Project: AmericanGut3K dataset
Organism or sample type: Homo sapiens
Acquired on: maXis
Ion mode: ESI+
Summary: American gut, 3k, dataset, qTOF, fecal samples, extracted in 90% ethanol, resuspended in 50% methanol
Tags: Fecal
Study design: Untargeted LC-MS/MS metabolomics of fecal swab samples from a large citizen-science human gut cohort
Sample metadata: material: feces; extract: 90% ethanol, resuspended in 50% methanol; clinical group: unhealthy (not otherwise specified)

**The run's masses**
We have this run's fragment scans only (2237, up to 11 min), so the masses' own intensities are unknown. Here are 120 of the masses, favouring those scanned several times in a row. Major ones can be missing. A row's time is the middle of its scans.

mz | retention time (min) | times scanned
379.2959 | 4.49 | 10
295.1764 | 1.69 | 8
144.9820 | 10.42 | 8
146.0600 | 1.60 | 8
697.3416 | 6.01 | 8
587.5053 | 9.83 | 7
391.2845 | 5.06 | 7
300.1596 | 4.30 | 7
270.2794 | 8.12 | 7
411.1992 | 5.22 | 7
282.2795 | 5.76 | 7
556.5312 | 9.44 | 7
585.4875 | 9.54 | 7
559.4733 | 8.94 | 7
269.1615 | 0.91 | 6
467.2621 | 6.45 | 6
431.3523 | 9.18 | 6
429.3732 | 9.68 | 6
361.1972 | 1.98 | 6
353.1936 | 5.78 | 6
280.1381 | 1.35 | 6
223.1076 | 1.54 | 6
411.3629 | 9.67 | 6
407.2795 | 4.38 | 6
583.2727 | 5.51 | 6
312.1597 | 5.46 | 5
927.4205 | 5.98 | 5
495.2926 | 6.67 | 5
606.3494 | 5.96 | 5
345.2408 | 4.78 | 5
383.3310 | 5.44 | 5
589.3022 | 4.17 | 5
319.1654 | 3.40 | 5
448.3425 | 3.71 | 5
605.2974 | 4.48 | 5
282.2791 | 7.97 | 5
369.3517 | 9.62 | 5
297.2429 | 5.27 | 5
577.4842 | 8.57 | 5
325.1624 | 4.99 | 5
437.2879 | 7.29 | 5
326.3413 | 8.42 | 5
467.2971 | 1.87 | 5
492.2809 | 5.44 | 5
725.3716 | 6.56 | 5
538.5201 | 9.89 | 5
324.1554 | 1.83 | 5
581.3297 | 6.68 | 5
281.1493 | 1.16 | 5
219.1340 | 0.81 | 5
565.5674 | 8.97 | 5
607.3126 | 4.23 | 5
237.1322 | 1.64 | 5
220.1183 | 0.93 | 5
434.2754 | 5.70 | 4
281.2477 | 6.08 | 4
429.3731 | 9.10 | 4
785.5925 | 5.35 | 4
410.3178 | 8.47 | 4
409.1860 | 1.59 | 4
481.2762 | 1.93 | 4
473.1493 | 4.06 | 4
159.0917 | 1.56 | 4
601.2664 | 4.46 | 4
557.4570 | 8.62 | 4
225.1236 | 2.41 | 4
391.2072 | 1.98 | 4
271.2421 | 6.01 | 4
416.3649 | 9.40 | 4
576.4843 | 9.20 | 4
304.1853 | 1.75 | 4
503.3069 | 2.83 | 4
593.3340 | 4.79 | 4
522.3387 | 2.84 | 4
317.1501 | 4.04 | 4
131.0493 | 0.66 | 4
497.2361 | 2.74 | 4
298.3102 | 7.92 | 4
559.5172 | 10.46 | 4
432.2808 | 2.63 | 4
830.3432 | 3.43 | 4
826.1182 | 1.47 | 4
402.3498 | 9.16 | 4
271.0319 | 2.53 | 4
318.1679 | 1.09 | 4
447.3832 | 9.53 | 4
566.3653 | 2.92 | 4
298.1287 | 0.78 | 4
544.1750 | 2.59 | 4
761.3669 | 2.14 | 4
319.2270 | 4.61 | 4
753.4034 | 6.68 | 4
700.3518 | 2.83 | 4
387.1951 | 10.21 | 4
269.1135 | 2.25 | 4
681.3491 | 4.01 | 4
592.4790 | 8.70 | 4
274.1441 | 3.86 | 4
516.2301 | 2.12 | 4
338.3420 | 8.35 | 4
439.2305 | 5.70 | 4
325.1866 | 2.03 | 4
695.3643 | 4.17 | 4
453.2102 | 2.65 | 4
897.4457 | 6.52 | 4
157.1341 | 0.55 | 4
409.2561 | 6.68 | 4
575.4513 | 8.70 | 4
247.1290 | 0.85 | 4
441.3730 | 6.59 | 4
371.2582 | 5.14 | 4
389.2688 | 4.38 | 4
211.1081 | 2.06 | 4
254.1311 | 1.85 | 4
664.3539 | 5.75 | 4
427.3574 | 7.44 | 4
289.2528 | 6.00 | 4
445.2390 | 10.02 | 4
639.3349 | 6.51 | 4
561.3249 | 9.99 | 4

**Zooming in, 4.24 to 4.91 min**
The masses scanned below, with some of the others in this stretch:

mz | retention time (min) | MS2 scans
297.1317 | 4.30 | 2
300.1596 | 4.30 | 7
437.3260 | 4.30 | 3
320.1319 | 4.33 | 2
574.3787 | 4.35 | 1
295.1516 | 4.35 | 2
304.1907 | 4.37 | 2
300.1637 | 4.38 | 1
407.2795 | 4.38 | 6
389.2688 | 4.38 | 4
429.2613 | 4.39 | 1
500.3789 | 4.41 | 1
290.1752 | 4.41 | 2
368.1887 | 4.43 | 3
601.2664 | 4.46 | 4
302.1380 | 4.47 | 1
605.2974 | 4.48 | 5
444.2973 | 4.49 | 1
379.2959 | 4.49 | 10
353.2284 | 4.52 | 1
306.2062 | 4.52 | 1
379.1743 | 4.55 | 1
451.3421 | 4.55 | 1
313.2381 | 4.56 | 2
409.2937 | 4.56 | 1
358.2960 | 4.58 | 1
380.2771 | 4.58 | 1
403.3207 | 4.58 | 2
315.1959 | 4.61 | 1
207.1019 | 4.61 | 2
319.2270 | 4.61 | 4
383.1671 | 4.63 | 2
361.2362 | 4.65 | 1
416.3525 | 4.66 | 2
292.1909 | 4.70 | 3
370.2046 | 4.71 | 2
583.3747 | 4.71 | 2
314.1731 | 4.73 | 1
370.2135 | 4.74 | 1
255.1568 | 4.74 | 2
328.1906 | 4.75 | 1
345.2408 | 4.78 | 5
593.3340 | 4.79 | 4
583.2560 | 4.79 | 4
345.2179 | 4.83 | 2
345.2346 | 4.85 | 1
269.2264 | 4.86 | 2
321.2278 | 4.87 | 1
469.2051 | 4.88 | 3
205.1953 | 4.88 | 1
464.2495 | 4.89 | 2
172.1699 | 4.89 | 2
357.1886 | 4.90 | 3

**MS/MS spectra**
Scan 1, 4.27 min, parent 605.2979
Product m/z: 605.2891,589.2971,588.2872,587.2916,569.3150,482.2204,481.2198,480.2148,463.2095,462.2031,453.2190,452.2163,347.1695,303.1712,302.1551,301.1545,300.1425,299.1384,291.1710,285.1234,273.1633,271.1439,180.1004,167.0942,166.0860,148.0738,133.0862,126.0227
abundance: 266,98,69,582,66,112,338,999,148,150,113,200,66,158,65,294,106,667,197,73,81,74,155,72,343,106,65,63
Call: Ion C33H41N4O7+, likely [M+H]+ of C33H40N4O7; structure open. (p = 0.96). Class: Tetrapyrroles and derivatives.
Peak formulas, by exact mass:
463.2095 = C26H29N3O5+•
462.2031 = C26H28N3O5+
453.2190 = C29H29N2O3+
452.2163 = C25H30N3O5+
303.1712 = C17H23N2O3+
301.1545 = C17H21N2O3+
299.1384 = C17H19N2O3+
291.1710 = C16H23N2O3+
285.1234 = C16H17N2O3+
273.1633 = C21H21+
271.1439 = C16H19N2O2+
180.1004 = C8H12N4O+•
166.0860 = C9H12NO2+

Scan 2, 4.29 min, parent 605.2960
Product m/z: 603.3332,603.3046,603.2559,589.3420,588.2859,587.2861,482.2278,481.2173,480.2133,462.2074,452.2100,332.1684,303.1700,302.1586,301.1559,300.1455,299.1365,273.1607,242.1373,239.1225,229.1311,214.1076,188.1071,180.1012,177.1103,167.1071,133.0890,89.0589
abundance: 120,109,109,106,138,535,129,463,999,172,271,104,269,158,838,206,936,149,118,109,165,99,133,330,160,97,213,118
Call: Ion C33H41N4O7+, likely [M+H]+ of C33H40N4O7; structure open. (p = 0.92).
Peak formulas, by exact mass:
587.2861 = C33H39N4O6+ (loss of H2O)
482.2278 = C26H32N3O6+
480.2133 = C26H30N3O6+
462.2074 = C31H28NO3+
452.2100 = C29H28N2O3+•
332.1684 = C13H24N4O6+•
303.1700 = C17H23N2O3+
301.1559 = C17H21N2O3+
300.1455 = C14H22NO6+
273.1607 = C16H21N2O2+
242.1373 = C10H18N4O3+•
214.1076 = C10H16NO4+
188.1071 = C12H14NO+
180.1012 = C10H14NO2+
167.1071 = C10H15O2+
133.0890 = C9H11N+•

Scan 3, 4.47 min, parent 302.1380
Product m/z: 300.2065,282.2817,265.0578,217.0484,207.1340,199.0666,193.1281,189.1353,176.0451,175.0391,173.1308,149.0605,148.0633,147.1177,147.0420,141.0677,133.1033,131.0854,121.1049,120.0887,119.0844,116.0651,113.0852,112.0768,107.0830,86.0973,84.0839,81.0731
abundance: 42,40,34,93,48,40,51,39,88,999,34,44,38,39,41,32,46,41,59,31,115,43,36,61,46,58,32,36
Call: Ion formula probably C17H20NO4+. (p = 0.57).
Peak formulas, by exact mass:
175.0391 = C10H7O3+
149.0605 = C9H9O2+
131.0854 = C10H11+
86.0973 = C5H12N+

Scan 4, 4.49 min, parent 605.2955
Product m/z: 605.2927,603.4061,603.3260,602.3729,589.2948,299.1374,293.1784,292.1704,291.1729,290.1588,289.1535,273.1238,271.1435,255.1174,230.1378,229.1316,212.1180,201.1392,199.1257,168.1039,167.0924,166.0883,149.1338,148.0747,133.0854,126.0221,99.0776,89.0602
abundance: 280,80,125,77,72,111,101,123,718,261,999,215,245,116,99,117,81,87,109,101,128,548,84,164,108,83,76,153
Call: Ion formula C33H41N4O7+; adduct and structure open. (p = 0.92). Class: Tetrapyrroles and derivatives.
Peak formulas, by exact mass:
605.2927 = precursor
299.1374 = C14H21NO6+•
292.1704 = C20H22NO+
291.1729 = C19H21N3+•
289.1535 = C16H21N2O3+
273.1238 = C15H17N2O3+
271.1435 = C16H19N2O2+
255.1174 = C20H15+
212.1180 = C13H14N3+
201.1392 = C13H17N2+
148.0747 = C7H8N4+•

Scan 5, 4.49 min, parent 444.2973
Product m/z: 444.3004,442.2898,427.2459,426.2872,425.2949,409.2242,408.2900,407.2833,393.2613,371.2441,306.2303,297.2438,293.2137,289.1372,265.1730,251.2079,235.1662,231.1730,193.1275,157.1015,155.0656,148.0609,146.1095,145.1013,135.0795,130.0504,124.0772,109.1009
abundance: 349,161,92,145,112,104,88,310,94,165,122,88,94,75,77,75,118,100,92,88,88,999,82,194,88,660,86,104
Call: Ion formula probably C23H42NO7+. This scan alone may not settle the call. (p = 0.62).
Peak formulas, by exact mass:
444.3004 = precursor
371.2441 = C20H35O6+ (loss of C3H7NO)
297.2438 = C18H33O3+
157.1015 = C12H13+
148.0609 = C5H10NO4+
145.1013 = C11H13+
135.0795 = C9H11O+
130.0504 = C5H8NO3+
109.1009 = C8H13+
Structure candidates for C23H41NO7 [M+H]+, most likely first:
2-(17-carboxyheptadecanoylamino)pentanedioic acid, O=C(O)CCCCCCCCCCCCCCCCC(=O)NC(CCC(=O)O)C(=O)O, p=0.20
CC(C)(C)OC(=O)CCCCCCCCCCCCC(=O)NC(CCC(=O)O)C(=O)O, p=0.10
none of these, p=0.70

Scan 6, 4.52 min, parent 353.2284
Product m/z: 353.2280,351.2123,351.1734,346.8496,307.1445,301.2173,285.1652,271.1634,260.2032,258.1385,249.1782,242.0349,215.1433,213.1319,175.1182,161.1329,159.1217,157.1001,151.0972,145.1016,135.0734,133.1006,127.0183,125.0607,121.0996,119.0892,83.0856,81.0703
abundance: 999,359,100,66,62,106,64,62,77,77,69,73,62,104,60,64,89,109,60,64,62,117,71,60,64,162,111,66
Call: Neutral losses: C5H8 to 285.1652. Fragments with one fitting formula: 161.1329 C12H17+, 145.1016 C11H13+, 133.1006 C10H13+, 83.0856 C6H11+, 81.0703 C6H9+.

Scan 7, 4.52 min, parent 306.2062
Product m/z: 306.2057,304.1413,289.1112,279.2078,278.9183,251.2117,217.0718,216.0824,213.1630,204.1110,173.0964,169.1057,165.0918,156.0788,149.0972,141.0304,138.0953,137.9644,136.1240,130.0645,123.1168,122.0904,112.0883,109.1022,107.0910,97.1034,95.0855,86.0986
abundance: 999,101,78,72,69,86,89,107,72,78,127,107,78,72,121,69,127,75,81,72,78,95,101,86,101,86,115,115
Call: Ion formula C18H28NO3+; adduct and structure open.

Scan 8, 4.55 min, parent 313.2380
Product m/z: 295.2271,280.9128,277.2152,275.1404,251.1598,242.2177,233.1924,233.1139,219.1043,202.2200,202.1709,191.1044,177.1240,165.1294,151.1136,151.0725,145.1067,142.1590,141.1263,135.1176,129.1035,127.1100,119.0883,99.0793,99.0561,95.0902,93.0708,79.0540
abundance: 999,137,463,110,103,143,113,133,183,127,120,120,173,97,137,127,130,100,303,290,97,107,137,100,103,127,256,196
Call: Ion formula C18H33O4+; adduct and structure open.

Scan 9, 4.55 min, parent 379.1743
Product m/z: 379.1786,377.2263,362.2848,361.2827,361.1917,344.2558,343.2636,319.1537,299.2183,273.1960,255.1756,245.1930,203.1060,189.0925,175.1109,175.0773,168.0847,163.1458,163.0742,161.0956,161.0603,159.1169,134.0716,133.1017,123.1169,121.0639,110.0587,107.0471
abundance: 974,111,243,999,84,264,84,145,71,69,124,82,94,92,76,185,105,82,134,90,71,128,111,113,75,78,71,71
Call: Neutral losses: C2H4O2 to 319.1537. Fragments with one fitting formula: 159.1169 C12H15+, 133.1017 C10H13+, 123.1169 C9H15+.

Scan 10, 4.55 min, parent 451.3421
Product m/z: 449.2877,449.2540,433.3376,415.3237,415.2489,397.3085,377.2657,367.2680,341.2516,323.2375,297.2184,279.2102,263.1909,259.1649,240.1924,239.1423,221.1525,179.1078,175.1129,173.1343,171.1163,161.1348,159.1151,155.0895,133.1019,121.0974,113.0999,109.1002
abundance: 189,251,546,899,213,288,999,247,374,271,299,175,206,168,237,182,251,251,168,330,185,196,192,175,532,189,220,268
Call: Ion formula probably C27H47O5+.

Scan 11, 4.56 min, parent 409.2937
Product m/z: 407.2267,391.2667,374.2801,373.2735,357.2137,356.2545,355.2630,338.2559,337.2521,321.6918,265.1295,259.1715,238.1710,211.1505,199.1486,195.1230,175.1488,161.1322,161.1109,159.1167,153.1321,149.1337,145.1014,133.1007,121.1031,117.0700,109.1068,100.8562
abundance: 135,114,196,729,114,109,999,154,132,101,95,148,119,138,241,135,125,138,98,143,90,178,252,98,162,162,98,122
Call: Ion formula C24H41O5+; adduct and structure open. (p = 0.97).
Peak formulas, by exact mass:
374.2801 = C24H38O3+•
373.2735 = C24H37O3+ (loss of 2 H2O)
355.2630 = C24H35O2+ (loss of 3 H2O)
337.2521 = C24H33O+
199.1486 = C15H19+
195.1230 = C8H19O5+
175.1488 = C13H19+
161.1322 = C12H17+
159.1167 = C12H15+
145.1014 = C11H13+
133.1007 = C10H13+
117.0700 = C9H9+
Structure candidates for C24H40O5 [M+H]+, most likely first:
Muricholic acid, CC(CCC(=O)O)C1CCC2C3C(O)C(O)C4CC(O)CCC4(C)C3CCC12C, p=0.10
3a,7a,14a-(OH)3-5b-cholanic acid, CC(CCC(=O)O)C1CCC2(O)C3C(O)CC4CC(O)CCC4(C)C3CCC12C, p=0.05
CC(CCC(=O)O)C1CC(O)C2C3CCC4CC(O)CCC4(C)C3C(O)CC12C, p=0.04
cholic acid, CC(CCC(=O)O)C1CCC2C3C(O)CC4CC(O)CCC4(C)C3CC(O)C12C, p=0.03
none of these, p=0.78

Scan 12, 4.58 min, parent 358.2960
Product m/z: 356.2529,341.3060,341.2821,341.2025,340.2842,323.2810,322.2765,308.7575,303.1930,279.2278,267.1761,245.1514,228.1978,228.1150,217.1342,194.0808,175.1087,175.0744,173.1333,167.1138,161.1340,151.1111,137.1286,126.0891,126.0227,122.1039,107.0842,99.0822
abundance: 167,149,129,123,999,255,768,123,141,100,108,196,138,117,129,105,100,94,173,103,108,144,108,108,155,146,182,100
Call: Ion formula C20H40NO4+; adduct and structure open.

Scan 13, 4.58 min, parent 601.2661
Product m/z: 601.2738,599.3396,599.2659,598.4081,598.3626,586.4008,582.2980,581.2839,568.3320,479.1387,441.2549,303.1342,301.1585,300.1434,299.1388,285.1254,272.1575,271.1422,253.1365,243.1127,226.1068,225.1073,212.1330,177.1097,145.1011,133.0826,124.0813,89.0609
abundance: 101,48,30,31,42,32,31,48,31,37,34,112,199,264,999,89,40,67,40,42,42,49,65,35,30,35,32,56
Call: Ion C33H37N4O7+, likely [M+H]+ of C33H36N4O7; structure open. (p = 0.89).
Peak formulas, by exact mass:
303.1342 = C16H19N2O4+
301.1585 = C22H21O+
299.1388 = C17H19N2O3+
243.1127 = C14H15N2O2+
226.1068 = C11H16NO4+
225.1073 = C7H17N2O6+

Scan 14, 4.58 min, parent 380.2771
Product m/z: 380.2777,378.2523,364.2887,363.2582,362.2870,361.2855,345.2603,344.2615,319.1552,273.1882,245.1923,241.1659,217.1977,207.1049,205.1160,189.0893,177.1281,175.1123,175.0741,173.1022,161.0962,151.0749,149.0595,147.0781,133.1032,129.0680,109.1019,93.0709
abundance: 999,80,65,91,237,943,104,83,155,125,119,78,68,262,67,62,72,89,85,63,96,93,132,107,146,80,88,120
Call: Ion formula probably C20H39NNaO4+. This ion alone may not settle the call.

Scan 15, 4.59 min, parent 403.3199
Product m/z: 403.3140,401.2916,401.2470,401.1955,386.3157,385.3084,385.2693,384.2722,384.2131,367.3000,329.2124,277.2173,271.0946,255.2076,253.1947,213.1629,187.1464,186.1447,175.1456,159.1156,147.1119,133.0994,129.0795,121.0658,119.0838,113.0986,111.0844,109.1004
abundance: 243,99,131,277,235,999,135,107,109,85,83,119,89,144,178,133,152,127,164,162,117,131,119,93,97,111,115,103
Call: Ion formula probably C26H43O3+.

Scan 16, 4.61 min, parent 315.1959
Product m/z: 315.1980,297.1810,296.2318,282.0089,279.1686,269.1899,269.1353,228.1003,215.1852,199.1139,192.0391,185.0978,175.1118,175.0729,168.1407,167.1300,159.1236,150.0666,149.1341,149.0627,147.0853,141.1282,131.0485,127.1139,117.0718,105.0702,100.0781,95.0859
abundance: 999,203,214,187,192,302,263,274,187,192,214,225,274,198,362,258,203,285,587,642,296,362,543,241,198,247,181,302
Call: Neutral losses: CH2O2 to 269.1899. Fragments with one fitting formula: 159.1236 C6H15N4O+, 141.1282 C9H17O+, 105.0702 C8H9+, 95.0859 C7H11+.

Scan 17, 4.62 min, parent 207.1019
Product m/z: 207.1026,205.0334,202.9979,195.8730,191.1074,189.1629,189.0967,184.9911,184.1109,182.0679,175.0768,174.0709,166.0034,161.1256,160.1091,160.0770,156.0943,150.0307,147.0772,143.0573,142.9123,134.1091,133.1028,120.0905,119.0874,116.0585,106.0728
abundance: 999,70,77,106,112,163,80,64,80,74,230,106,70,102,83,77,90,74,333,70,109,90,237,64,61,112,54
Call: Ion formula probably C12H15O3+.

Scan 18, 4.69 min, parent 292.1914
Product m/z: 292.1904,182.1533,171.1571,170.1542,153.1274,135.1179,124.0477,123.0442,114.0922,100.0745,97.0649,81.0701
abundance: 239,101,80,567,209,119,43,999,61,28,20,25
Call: Tentatively N-[(3,4-dihydroxyphenyl)methyl]-8-methylnon-6-enamide, CC(C)C=CCCCCC(=O)NCc1ccc(O)c(O)c1 (C17H25NO3, [M+H]+). (p = 0.61).
Peak formulas, by exact mass:
292.1904 = precursor
182.1533 = C11H20NO+
170.1542 = C10H20NO+
153.1274 = C10H17O+
123.0442 = C7H7O2+
114.0922 = C6H12NO+
Structure candidates for C17H25NO3 [M+H]+, most likely first:
N-[(3,4-dihydroxyphenyl)methyl]-8-methylnon-6-enamide, CC(C)C=CCCCCC(=O)NCc1ccc(O)c(O)c1, p=0.61
none of these, p=0.39

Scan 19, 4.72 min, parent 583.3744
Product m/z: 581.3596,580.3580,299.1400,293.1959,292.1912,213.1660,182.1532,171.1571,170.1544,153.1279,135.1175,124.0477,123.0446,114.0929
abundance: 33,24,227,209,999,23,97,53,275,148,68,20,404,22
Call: Comes out with scan 18, and together they fit one molecule, C17H25NO3, as [M+H]+ there and [2M+H]+ here. That would make the ion C34H51N2O6+.
Peak formulas, by exact mass:
299.1400 = C17H19N2O3+
292.1912 = C17H26NO3+
182.1532 = C11H20NO+
170.1544 = C10H20NO+
153.1279 = C10H17O+
135.1175 = C10H15+
123.0446 = C7H7O2+

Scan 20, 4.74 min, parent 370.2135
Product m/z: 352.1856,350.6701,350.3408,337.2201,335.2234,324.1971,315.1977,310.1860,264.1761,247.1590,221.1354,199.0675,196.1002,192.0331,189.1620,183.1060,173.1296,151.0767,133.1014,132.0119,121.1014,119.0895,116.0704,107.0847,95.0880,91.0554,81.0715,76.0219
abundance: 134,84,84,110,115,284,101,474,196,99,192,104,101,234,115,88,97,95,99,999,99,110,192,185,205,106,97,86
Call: Fragments with one fitting formula: 133.1014 C10H13+, 121.1014 C9H13+, 116.0704 C5H10NO2+.

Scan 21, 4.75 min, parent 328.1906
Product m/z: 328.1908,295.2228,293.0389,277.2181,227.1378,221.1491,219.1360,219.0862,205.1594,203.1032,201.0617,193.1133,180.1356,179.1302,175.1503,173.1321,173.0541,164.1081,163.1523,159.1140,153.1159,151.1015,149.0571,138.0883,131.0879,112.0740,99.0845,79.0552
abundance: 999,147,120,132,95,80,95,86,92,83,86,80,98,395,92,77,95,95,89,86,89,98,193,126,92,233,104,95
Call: Ion formula C20H26NO3+; adduct and structure open.

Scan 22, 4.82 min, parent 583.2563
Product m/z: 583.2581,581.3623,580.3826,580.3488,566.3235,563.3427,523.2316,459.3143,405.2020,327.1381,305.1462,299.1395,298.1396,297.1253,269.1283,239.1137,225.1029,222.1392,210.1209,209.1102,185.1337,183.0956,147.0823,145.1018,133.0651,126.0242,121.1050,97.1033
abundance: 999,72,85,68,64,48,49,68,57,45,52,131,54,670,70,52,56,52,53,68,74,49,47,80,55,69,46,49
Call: Ion formula probably C33H35N4O6+. (p = 0.86).
Peak formulas, by exact mass:
583.2581 = precursor
405.2020 = C21H29N2O6+
327.1381 = C23H19O2+
305.1462 = C11H21N4O6+
299.1395 = C17H19N2O3+
298.1396 = C13H20N3O5+
297.1253 = C20H15N3+•
269.1283 = C16H17N2O2+
239.1137 = C10H15N4O3+
225.1029 = C14H13N2O+
145.1018 = C11H13+
133.0651 = C9H9O+

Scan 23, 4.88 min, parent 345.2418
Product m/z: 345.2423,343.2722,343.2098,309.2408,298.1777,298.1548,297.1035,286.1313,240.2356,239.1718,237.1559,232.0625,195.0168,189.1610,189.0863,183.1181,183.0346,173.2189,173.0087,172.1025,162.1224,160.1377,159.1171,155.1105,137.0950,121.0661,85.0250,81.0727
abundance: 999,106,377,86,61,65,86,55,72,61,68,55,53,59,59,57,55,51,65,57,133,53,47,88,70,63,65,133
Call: Ion formula probably C22H33O3+. This scan alone may not settle the call.

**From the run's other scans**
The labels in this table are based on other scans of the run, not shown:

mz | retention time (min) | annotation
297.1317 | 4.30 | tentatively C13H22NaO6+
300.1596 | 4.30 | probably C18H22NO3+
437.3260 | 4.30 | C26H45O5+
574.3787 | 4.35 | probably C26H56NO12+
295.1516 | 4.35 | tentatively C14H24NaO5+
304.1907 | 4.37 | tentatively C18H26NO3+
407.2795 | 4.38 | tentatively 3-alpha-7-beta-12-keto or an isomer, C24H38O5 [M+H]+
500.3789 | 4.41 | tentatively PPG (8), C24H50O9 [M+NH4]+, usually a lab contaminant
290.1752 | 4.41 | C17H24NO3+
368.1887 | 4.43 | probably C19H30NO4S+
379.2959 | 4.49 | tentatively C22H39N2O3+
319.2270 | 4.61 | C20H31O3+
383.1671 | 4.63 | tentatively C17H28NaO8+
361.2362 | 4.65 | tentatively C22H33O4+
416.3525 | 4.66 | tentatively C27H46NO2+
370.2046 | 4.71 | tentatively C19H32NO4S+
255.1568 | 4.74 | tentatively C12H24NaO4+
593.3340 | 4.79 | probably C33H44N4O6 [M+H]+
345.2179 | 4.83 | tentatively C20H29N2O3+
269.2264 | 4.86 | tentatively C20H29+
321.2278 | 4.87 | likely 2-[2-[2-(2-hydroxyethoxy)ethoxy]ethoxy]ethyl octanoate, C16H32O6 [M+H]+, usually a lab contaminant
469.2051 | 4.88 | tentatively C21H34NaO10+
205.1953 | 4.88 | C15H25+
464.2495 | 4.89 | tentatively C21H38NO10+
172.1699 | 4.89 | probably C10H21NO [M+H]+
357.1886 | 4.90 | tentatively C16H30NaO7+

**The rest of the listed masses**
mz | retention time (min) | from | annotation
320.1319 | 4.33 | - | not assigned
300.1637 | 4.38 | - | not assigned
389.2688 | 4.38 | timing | probably [M+H-H2O]+ of the molecule that gives 407.2795 (tentatively 3-alpha-7-beta-12-keto or an isomer)
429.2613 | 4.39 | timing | probably [M+Na]+ of the molecule that gives 407.2795 (tentatively 3-alpha-7-beta-12-keto or an isomer)
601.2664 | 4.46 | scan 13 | probably C33H36N4O7 [M+H]+
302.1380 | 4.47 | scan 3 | tentatively C17H20NO4+
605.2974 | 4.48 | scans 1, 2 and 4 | probably C33H40N4O7 [M+H]+
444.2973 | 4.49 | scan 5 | tentatively C23H42NO7+
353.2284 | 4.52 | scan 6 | not assigned
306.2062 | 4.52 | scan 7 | probably C18H28NO3+
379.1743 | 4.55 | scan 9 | not assigned
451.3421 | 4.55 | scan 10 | tentatively C27H47O5+
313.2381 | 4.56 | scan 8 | probably C18H33O4+
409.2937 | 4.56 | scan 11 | C24H41O5+
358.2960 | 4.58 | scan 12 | probably C20H40NO4+
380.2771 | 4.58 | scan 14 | tentatively C20H39NNaO4+
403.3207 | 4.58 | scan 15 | tentatively C26H43O3+
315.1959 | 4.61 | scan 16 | not assigned
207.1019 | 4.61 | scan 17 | tentatively C12H15O3+
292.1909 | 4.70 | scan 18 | tentatively N-[(3,4-dihydroxyphenyl)methyl]-8-methylnon-6-enamide, C17H25NO3 [M+H]+
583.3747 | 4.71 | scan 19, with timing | probably [2M+H]+ of the molecule that gives 292.1909 (C17H25NO3)
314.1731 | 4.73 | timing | probably [M+Na]+ of the molecule that gives 292.1909 (C17H25NO3)
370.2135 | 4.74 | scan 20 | not assigned
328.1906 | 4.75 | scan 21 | probably C20H26NO3+
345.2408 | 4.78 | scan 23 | tentatively C22H33O3+
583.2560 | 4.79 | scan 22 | tentatively C33H35N4O6+
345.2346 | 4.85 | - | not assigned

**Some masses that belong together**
- At 4.38 min, 3 masses probably come from one molecule, tentatively 3-alpha-7-beta-12-keto or an isomer (C24H38O5): 407.2795 [M+H]+, 429.2613 [M+Na]+ and 389.2688 [M+H-H2O]+.
- At 4.70 min, 3 masses probably come from one molecule, tentatively N-[(3,4-dihydroxyphenyl)methyl]-8-methylnon-6-enamide (C17H25NO3): 292.1909 [M+H]+, 314.1731 [M+Na]+ and 583.3747 [2M+H]+.